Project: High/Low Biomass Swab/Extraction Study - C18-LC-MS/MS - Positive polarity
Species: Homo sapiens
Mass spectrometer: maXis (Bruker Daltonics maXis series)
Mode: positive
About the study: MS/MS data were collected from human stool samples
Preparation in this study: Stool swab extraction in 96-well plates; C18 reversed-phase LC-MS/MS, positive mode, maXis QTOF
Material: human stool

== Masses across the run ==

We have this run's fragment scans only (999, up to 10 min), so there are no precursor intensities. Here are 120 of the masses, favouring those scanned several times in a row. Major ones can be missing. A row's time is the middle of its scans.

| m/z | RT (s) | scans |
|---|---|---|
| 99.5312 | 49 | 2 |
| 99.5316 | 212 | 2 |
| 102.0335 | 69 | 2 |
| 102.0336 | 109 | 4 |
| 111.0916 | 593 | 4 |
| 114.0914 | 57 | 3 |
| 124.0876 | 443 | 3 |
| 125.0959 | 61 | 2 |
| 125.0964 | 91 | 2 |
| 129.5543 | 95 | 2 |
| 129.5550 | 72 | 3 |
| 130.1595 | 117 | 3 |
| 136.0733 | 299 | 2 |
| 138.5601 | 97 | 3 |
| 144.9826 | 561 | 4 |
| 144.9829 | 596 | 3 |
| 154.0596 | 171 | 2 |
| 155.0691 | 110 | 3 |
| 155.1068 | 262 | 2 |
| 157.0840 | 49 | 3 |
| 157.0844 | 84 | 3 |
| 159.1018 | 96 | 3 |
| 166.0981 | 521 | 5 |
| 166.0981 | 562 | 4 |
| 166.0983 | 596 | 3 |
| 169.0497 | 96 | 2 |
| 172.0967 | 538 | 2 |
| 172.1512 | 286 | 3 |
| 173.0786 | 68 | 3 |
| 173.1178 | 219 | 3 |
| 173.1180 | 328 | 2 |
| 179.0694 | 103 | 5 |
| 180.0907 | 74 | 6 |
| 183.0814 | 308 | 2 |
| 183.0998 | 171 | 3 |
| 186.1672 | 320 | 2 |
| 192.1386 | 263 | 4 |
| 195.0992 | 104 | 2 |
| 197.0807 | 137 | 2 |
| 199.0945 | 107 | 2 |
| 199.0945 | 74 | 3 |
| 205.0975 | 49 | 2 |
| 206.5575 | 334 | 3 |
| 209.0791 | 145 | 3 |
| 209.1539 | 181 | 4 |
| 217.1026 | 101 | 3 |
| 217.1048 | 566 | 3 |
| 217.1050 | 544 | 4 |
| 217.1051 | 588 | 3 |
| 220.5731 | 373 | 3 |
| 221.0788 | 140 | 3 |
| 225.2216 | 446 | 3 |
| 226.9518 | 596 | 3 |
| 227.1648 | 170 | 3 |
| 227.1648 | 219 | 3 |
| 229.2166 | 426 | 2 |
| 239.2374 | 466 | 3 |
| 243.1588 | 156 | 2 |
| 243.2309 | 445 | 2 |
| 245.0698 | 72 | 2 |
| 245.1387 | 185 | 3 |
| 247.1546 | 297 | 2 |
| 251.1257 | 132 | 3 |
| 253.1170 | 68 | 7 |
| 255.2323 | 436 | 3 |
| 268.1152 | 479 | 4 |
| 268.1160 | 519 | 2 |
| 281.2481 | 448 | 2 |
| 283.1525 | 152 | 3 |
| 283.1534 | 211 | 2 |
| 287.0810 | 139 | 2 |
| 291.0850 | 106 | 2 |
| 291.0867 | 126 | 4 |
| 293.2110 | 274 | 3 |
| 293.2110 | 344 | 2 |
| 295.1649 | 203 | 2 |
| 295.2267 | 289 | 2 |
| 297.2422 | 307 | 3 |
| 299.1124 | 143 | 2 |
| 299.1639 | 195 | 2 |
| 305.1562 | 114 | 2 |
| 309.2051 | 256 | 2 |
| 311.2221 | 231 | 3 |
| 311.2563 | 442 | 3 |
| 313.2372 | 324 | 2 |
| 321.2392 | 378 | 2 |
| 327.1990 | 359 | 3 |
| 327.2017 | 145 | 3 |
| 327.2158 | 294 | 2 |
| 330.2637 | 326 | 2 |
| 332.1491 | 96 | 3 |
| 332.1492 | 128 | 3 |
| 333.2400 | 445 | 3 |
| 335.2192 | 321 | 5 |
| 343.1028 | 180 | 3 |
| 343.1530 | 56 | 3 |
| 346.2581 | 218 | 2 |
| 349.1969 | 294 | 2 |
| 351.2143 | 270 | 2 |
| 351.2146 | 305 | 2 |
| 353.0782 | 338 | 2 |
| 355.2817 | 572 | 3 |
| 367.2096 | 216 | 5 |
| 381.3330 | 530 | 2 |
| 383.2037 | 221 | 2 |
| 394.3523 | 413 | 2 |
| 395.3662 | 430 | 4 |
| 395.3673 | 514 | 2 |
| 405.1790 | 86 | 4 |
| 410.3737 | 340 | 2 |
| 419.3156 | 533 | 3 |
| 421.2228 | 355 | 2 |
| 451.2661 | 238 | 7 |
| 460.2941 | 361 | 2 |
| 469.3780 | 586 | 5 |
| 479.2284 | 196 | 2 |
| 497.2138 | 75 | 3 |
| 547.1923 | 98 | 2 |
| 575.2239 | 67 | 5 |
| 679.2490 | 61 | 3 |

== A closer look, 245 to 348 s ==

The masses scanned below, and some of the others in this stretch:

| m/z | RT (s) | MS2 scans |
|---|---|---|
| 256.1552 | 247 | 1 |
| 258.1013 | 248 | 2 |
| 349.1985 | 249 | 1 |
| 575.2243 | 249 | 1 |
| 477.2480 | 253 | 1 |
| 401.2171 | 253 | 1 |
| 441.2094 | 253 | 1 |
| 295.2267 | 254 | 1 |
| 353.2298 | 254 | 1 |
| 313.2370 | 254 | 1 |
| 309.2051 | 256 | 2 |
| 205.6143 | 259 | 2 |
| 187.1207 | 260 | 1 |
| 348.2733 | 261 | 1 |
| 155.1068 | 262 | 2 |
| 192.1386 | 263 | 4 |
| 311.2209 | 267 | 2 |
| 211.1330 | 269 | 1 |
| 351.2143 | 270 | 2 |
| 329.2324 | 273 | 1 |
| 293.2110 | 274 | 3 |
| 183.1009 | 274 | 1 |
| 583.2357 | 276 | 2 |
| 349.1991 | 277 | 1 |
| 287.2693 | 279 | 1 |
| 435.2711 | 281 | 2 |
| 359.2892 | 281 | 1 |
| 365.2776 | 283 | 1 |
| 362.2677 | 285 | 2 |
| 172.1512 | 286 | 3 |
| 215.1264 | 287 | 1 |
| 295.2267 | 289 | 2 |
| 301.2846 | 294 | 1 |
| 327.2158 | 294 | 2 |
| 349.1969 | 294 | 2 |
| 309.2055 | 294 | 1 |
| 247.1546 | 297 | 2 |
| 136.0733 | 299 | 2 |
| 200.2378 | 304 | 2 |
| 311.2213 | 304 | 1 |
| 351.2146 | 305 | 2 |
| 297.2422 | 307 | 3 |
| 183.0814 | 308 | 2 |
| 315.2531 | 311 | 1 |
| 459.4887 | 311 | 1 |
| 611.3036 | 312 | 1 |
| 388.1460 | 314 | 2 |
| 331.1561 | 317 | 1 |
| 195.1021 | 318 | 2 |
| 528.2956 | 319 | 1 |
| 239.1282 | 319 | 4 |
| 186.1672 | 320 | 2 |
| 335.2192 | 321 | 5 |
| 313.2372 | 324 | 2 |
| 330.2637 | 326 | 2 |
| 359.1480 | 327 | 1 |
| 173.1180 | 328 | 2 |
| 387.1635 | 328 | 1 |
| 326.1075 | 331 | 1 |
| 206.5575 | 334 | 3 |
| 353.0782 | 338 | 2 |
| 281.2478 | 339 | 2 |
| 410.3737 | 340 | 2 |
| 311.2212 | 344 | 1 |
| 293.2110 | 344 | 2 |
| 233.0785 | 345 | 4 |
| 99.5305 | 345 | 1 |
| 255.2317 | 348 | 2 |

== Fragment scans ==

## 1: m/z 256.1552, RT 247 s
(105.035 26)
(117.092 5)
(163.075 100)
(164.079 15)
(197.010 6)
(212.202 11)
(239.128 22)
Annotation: Ion C13H22NO4+, likely [M+NH4]+ of C13H18O4; structure open.
Ranked candidates for C13H18O4 [M+NH4]+:
  1-(2-hydroxypropoxy)propan-2-yl benzoate, CC(O)COCC(C)OC(=O)c1ccccc1: 28%
  1-(1-hydroxypropan-2-yloxy)propan-2-yl benzoate, CC(CO)OCC(C)OC(=O)c1ccccc1: 9%
  2-(2-hydroxypropoxy)propyl benzoate, CC(O)COC(C)COC(=O)c1ccccc1: 7%
  2-(1-hydroxypropan-2-yloxy)propyl benzoate, CC(CO)OC(C)COC(=O)c1ccccc1: 3%
  something else: 53%
Peaks:
  239.128 C13H19O4+
  163.075 C10H11O2+
  117.092 C6H13O2+
  105.035 C7H5O+

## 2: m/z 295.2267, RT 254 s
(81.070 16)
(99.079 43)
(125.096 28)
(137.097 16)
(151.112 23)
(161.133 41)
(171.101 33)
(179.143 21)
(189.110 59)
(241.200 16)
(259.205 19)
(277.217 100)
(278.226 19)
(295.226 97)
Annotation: Composition C18H31O3+; not identified further.
Peaks:
  295.226 precursor
  277.217 C18H29O2+
  259.205 C18H27O+
  179.143 C12H19O+
  171.101 C9H15O3+
  161.133 C12H17+
  151.112 C10H15O+
  137.097 C9H13O+
  125.096 C8H13O+
  99.079 C6H11O+
  81.070 C6H9+

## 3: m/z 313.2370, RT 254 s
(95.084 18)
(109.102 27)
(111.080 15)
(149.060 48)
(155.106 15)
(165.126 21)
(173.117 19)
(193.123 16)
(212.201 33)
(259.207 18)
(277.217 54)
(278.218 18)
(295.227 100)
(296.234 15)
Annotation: Composition C18H33O4+; not identified further.
Peaks:
  295.227 C18H31O3+
  277.217 C18H29O2+
  259.207 C18H27O+
  173.117 C9H17O3+
  165.126 C11H17O+
  155.106 C9H15O2+
  149.060 C9H9O2+
  111.080 C7H11O+
  109.102 C8H13+
  95.084 C7H11+

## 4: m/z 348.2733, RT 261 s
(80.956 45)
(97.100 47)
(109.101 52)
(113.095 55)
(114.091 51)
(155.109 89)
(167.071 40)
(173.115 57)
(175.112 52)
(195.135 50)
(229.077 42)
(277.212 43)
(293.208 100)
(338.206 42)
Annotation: Best ion formula, uncertain: C18H38NO5+. A better scan would help confirm this. Some main peaks are unassigned, so the spectrum may be mixed.

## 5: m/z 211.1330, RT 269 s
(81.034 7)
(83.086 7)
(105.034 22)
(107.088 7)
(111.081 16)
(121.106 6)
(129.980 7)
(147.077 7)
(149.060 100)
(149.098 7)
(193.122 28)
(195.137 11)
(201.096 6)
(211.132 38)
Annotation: Composition C12H19O3+; not identified further.
Peaks:
  211.132 precursor
  193.122 C12H17O2+
  149.060 C9H9O2+
  111.081 C7H11O+
  105.034 C7H5O+
  83.086 C6H11+
  81.034 C5H5O+

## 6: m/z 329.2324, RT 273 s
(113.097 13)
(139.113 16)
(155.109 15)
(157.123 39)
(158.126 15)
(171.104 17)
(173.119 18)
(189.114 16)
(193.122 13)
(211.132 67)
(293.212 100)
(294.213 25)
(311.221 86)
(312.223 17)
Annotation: Ion C18H33O5+, likely [M+H]+ of C18H32O5; structure open.
Peaks:
  311.221 C18H31O4+
  293.212 C18H29O3+
  211.132 C12H19O3+
  189.114 C9H17O4+
  173.119 C9H17O3+
  157.123 C9H17O2+
  139.113 C9H15O+
  113.097 C7H13O+

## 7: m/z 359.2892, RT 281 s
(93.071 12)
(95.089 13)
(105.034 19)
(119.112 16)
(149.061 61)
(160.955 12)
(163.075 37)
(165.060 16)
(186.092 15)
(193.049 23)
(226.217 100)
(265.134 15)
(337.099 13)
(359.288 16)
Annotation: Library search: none. Formula candidates: C19H39N2O4+ 0.14. Fragments with one fitting formula: 93.071 C7H9+.

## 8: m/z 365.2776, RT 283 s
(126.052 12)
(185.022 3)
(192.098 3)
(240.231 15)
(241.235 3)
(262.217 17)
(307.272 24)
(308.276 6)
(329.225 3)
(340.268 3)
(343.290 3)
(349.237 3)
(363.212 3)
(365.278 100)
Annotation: [M+Na]+ of C19H38N2O3: Lauramidopropyl betaine, CCCCCCCCCCCC(=O)NCCC[N+](C)(C)CC(=O)[O-], or an isomer much like it.
Peaks:
  365.278 precursor
  240.231 C15H30NO+
  192.098 C9H15NNaO2+
  126.052 C4H9NNaO2+

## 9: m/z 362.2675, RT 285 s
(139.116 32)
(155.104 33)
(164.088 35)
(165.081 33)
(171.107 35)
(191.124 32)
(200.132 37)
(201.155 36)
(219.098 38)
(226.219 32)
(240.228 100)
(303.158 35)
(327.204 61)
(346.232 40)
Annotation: Best ion formula, uncertain: C22H36NO3+. A better scan would help confirm this. Some main peaks are unassigned, so the spectrum may be mixed.

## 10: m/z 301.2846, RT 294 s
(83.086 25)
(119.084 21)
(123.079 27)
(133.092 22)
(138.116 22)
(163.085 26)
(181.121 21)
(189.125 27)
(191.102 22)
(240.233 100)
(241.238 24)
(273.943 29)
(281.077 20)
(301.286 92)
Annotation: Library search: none. Formula candidates: C17H37N2O2+ 0.14. Fragments with one fitting formula: 83.086 C6H11+.

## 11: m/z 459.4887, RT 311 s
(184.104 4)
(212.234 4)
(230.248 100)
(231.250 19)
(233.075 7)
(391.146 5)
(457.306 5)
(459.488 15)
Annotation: Best ion formula, uncertain: C28H63N2O2+. A better scan would help confirm this.
Peaks:
  459.488 precursor
  230.248 C14H32NO+

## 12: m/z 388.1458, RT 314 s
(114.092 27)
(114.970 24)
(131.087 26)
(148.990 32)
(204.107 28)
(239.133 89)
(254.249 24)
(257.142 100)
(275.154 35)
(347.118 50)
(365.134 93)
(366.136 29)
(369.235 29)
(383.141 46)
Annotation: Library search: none. No formula scored well.

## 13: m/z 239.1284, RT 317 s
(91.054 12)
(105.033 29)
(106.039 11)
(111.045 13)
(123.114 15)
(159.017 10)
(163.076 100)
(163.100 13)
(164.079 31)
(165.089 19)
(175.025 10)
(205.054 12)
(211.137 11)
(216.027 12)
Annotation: Ion C13H19O4+, likely [M+H]+ of C13H18O4; structure open.
Ranked candidates for C13H18O4 [M+H]+:
  1-(2-hydroxypropoxy)propan-2-yl benzoate, CC(O)COCC(C)OC(=O)c1ccccc1: 9%
  1-(1-hydroxypropan-2-yloxy)propan-2-yl benzoate, CC(CO)OCC(C)OC(=O)c1ccccc1: 5%
  something else: 86%
Peaks:
  163.076 C10H11O2+
  111.045 C6H7O2+
  105.033 C7H5O+
  91.054 C7H7+

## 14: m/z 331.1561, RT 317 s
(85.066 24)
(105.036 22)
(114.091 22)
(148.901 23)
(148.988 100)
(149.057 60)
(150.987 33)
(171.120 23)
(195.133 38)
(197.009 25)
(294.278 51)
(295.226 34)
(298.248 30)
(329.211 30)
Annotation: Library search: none. No formula scored well.

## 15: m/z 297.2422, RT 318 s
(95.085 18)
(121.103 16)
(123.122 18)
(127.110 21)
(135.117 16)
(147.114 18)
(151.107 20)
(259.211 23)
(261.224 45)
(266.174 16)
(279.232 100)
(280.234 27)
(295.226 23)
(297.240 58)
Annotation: Best ion formula, uncertain: C18H33O3+. Some main peaks are unassigned, so the spectrum may be mixed.

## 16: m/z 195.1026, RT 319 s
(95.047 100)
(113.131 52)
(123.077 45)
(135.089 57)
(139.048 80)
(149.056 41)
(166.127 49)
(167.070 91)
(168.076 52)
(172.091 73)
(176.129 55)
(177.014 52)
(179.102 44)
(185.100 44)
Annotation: Composition C11H15O3+; not identified further. A better scan would help confirm this. Some main peaks are unassigned, so the spectrum may be mixed.

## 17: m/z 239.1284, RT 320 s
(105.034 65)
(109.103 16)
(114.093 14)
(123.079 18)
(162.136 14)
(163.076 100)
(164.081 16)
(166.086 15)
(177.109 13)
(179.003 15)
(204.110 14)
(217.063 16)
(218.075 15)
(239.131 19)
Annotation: Ion C13H19O4+, likely [M+H]+ of C13H18O4; structure open. Some main peaks are unassigned, so the spectrum may be mixed.

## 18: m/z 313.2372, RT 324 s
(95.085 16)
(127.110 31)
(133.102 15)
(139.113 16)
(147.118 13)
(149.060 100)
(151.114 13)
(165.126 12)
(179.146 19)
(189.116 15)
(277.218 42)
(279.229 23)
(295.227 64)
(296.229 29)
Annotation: Composition C18H33O4+; not identified further.
Peaks:
  295.227 C18H31O3+
  277.218 C18H29O2+
  149.060 C9H9O2+
  147.118 C11H15+
  139.113 C9H15O+
  133.102 C10H13+
  95.085 C7H11+

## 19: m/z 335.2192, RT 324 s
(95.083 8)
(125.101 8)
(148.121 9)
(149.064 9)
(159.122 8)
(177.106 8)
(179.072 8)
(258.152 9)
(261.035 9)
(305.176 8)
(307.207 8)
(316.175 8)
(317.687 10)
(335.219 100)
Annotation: Composition C18H32NaO4+; not identified further. This ion alone may not settle the call.

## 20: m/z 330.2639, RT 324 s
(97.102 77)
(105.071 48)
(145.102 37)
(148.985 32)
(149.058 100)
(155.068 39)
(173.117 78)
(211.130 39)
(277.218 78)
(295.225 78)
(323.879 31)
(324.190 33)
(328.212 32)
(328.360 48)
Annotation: Best ion formula, uncertain: C18H36NO4+. Some main peaks are unassigned, so the spectrum may be mixed.

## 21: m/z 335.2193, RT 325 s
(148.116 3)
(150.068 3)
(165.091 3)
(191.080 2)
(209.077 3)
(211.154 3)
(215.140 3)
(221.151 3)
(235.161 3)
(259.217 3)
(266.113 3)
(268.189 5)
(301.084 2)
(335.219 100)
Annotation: Composition C18H32NaO4+; not identified further. This ion alone may not settle the call.

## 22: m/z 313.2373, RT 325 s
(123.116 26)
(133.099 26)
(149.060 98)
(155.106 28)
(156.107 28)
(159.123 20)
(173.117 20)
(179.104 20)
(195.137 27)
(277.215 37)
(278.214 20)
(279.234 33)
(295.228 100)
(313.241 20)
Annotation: Likely the lipid FA 18:2;O2 (C18H32O4, [M+H]+).
Peaks:
  313.241 precursor
  295.228 C18H31O3+
  277.215 C18H29O2+
  195.137 C12H19O2+
  173.117 C9H17O3+
  155.106 C9H15O2+
  149.060 C9H9O2+
  123.116 C9H15+

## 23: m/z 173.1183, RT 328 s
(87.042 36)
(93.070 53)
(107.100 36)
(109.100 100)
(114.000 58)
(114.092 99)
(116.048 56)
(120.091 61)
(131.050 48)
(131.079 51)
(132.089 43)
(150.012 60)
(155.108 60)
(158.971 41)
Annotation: Best ion formula, uncertain: C9H17O3+. Some main peaks are unassigned, so the spectrum may be mixed.

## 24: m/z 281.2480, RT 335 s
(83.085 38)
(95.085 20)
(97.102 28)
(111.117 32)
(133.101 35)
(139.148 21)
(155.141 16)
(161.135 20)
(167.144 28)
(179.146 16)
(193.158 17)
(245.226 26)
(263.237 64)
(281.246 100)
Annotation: Likely the lipid FA 18:2 (C18H32O2, [M+H]+).
Peaks:
  281.246 precursor
  263.237 C18H31O+
  245.226 C18H29+
  193.158 C13H21O+
  167.144 C11H19O+
  139.148 C10H19+
  133.101 C10H13+
  111.117 C8H15+
  97.102 C7H13+
  95.085 C7H11+
  83.085 C6H11+

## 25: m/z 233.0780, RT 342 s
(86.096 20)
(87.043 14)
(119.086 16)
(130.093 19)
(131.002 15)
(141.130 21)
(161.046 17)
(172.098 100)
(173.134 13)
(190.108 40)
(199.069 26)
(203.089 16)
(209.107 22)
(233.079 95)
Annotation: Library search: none. No formula scored well. Fragments with one fitting formula: 119.086 C9H11+, 87.043 C4H7O2+, 86.096 C5H12N+. Possible markers: 86.096 (leucine or isoleucine immonium).

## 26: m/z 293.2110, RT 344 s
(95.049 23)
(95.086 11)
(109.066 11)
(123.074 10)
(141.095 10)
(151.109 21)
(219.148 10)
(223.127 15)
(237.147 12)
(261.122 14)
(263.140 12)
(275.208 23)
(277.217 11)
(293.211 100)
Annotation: Best ion formula, uncertain: C18H29O3+.

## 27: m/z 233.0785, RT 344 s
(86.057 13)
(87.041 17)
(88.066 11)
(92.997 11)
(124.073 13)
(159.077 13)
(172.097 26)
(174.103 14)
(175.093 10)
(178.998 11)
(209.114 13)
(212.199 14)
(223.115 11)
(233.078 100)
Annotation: Best ion formula, uncertain: C11H14NaO4+. This ion alone may not settle the call.

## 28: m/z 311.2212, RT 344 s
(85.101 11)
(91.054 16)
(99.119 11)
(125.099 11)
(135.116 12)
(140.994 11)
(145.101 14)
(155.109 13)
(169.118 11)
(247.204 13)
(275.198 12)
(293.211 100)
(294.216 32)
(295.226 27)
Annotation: Best ion formula, uncertain: C18H31O4+.
Peaks:
  293.211 C18H29O3+
  275.198 C18H27O2+
  247.204 C17H27O+
  145.101 C11H13+
  135.116 C10H15+
  91.054 C7H7+
  85.101 C6H13+

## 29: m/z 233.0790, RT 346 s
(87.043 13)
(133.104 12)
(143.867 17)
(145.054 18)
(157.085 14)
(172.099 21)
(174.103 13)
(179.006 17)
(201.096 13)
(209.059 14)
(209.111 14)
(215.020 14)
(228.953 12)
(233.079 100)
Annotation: Best ion formula, uncertain: C11H14NaO4+. This ion alone may not settle the call. Some main peaks are unassigned, so the spectrum may be mixed.

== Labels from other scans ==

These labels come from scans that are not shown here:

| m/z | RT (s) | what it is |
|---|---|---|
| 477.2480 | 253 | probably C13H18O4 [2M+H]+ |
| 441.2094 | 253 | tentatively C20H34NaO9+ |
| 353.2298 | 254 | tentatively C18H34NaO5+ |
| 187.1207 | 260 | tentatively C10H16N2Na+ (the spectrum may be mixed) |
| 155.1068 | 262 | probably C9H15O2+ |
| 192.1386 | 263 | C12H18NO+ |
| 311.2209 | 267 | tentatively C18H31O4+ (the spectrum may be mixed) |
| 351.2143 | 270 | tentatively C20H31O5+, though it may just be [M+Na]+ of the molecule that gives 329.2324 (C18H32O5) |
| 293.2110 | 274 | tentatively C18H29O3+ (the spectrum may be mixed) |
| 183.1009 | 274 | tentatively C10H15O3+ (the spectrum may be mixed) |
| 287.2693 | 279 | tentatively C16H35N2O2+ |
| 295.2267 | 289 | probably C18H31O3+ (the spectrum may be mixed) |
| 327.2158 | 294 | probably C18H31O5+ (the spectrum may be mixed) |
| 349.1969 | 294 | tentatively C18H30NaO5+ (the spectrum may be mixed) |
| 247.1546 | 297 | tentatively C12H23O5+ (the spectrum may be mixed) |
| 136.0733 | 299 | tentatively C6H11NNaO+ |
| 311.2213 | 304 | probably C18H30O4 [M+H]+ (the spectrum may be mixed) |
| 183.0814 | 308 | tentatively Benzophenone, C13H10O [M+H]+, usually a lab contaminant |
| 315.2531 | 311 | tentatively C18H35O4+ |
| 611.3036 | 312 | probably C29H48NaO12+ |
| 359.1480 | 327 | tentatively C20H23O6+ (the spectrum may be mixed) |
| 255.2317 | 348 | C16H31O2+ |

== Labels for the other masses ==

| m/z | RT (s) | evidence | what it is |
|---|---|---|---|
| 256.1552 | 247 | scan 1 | probably C13H18O4 [M+NH4]+ |
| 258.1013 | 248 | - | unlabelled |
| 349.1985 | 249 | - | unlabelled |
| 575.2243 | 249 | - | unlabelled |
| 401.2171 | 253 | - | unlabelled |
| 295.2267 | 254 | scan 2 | C18H31O3+ |
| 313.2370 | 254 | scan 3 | C18H33O4+ |
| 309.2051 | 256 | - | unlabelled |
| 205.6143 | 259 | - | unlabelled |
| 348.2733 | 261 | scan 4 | tentatively C18H38NO5+ (the spectrum may be mixed) |
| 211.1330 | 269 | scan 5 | C12H19O3+ |
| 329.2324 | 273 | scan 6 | probably C18H32O5 [M+H]+ |
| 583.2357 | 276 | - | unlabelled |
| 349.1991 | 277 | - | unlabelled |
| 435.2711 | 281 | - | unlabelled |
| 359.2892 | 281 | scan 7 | unlabelled |
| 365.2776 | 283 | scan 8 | Lauramidopropyl betaine or an isomer, C19H38N2O3 [M+Na]+, usually a lab contaminant |
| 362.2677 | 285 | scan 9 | tentatively C22H36NO3+ (the spectrum may be mixed) |
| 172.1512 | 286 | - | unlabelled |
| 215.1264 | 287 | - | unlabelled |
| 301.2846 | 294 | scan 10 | unlabelled |
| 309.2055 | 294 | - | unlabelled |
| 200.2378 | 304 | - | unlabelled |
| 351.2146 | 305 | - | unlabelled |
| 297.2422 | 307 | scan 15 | tentatively C18H33O3+ (the spectrum may be mixed) |
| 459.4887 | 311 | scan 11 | tentatively C28H63N2O2+ |
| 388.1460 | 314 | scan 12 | unlabelled |
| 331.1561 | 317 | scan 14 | unlabelled |
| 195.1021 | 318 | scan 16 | probably C11H15O3+ (the spectrum may be mixed) |
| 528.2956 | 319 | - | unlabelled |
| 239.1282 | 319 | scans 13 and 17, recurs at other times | probably C13H18O4 [M+H]+ (perhaps background, or a peak's tail) |
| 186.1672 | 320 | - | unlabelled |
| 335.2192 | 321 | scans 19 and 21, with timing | probably [M+Na]+ of the molecule that gives 313.2372 (likely FA 18:2;O2) |
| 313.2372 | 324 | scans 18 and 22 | likely FA 18:2;O2, C18H32O4 [M+H]+ |
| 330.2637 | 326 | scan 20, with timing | probably [M+NH4]+ of the molecule that gives 313.2372 (likely FA 18:2;O2) |
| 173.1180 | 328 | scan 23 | tentatively C9H17O3+ (the spectrum may be mixed) |
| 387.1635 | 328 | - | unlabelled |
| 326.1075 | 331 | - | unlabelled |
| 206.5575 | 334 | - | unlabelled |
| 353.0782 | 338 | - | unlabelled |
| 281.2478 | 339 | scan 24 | likely FA 18:2, C18H32O2 [M+H]+ |
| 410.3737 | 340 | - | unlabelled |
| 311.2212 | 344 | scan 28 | tentatively C18H31O4+ |
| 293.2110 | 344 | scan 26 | tentatively C18H29O3+ |
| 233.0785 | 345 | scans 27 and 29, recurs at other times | tentatively C11H14NaO4+ (perhaps background, or a peak's tail) |
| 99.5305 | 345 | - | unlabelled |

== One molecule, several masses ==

- At 324 s, 3 masses probably come from one molecule, likely FA 18:2;O2 (C18H32O4): 313.2372 [M+H]+, 335.2192 [M+Na]+ and 330.2637 [M+NH4]+.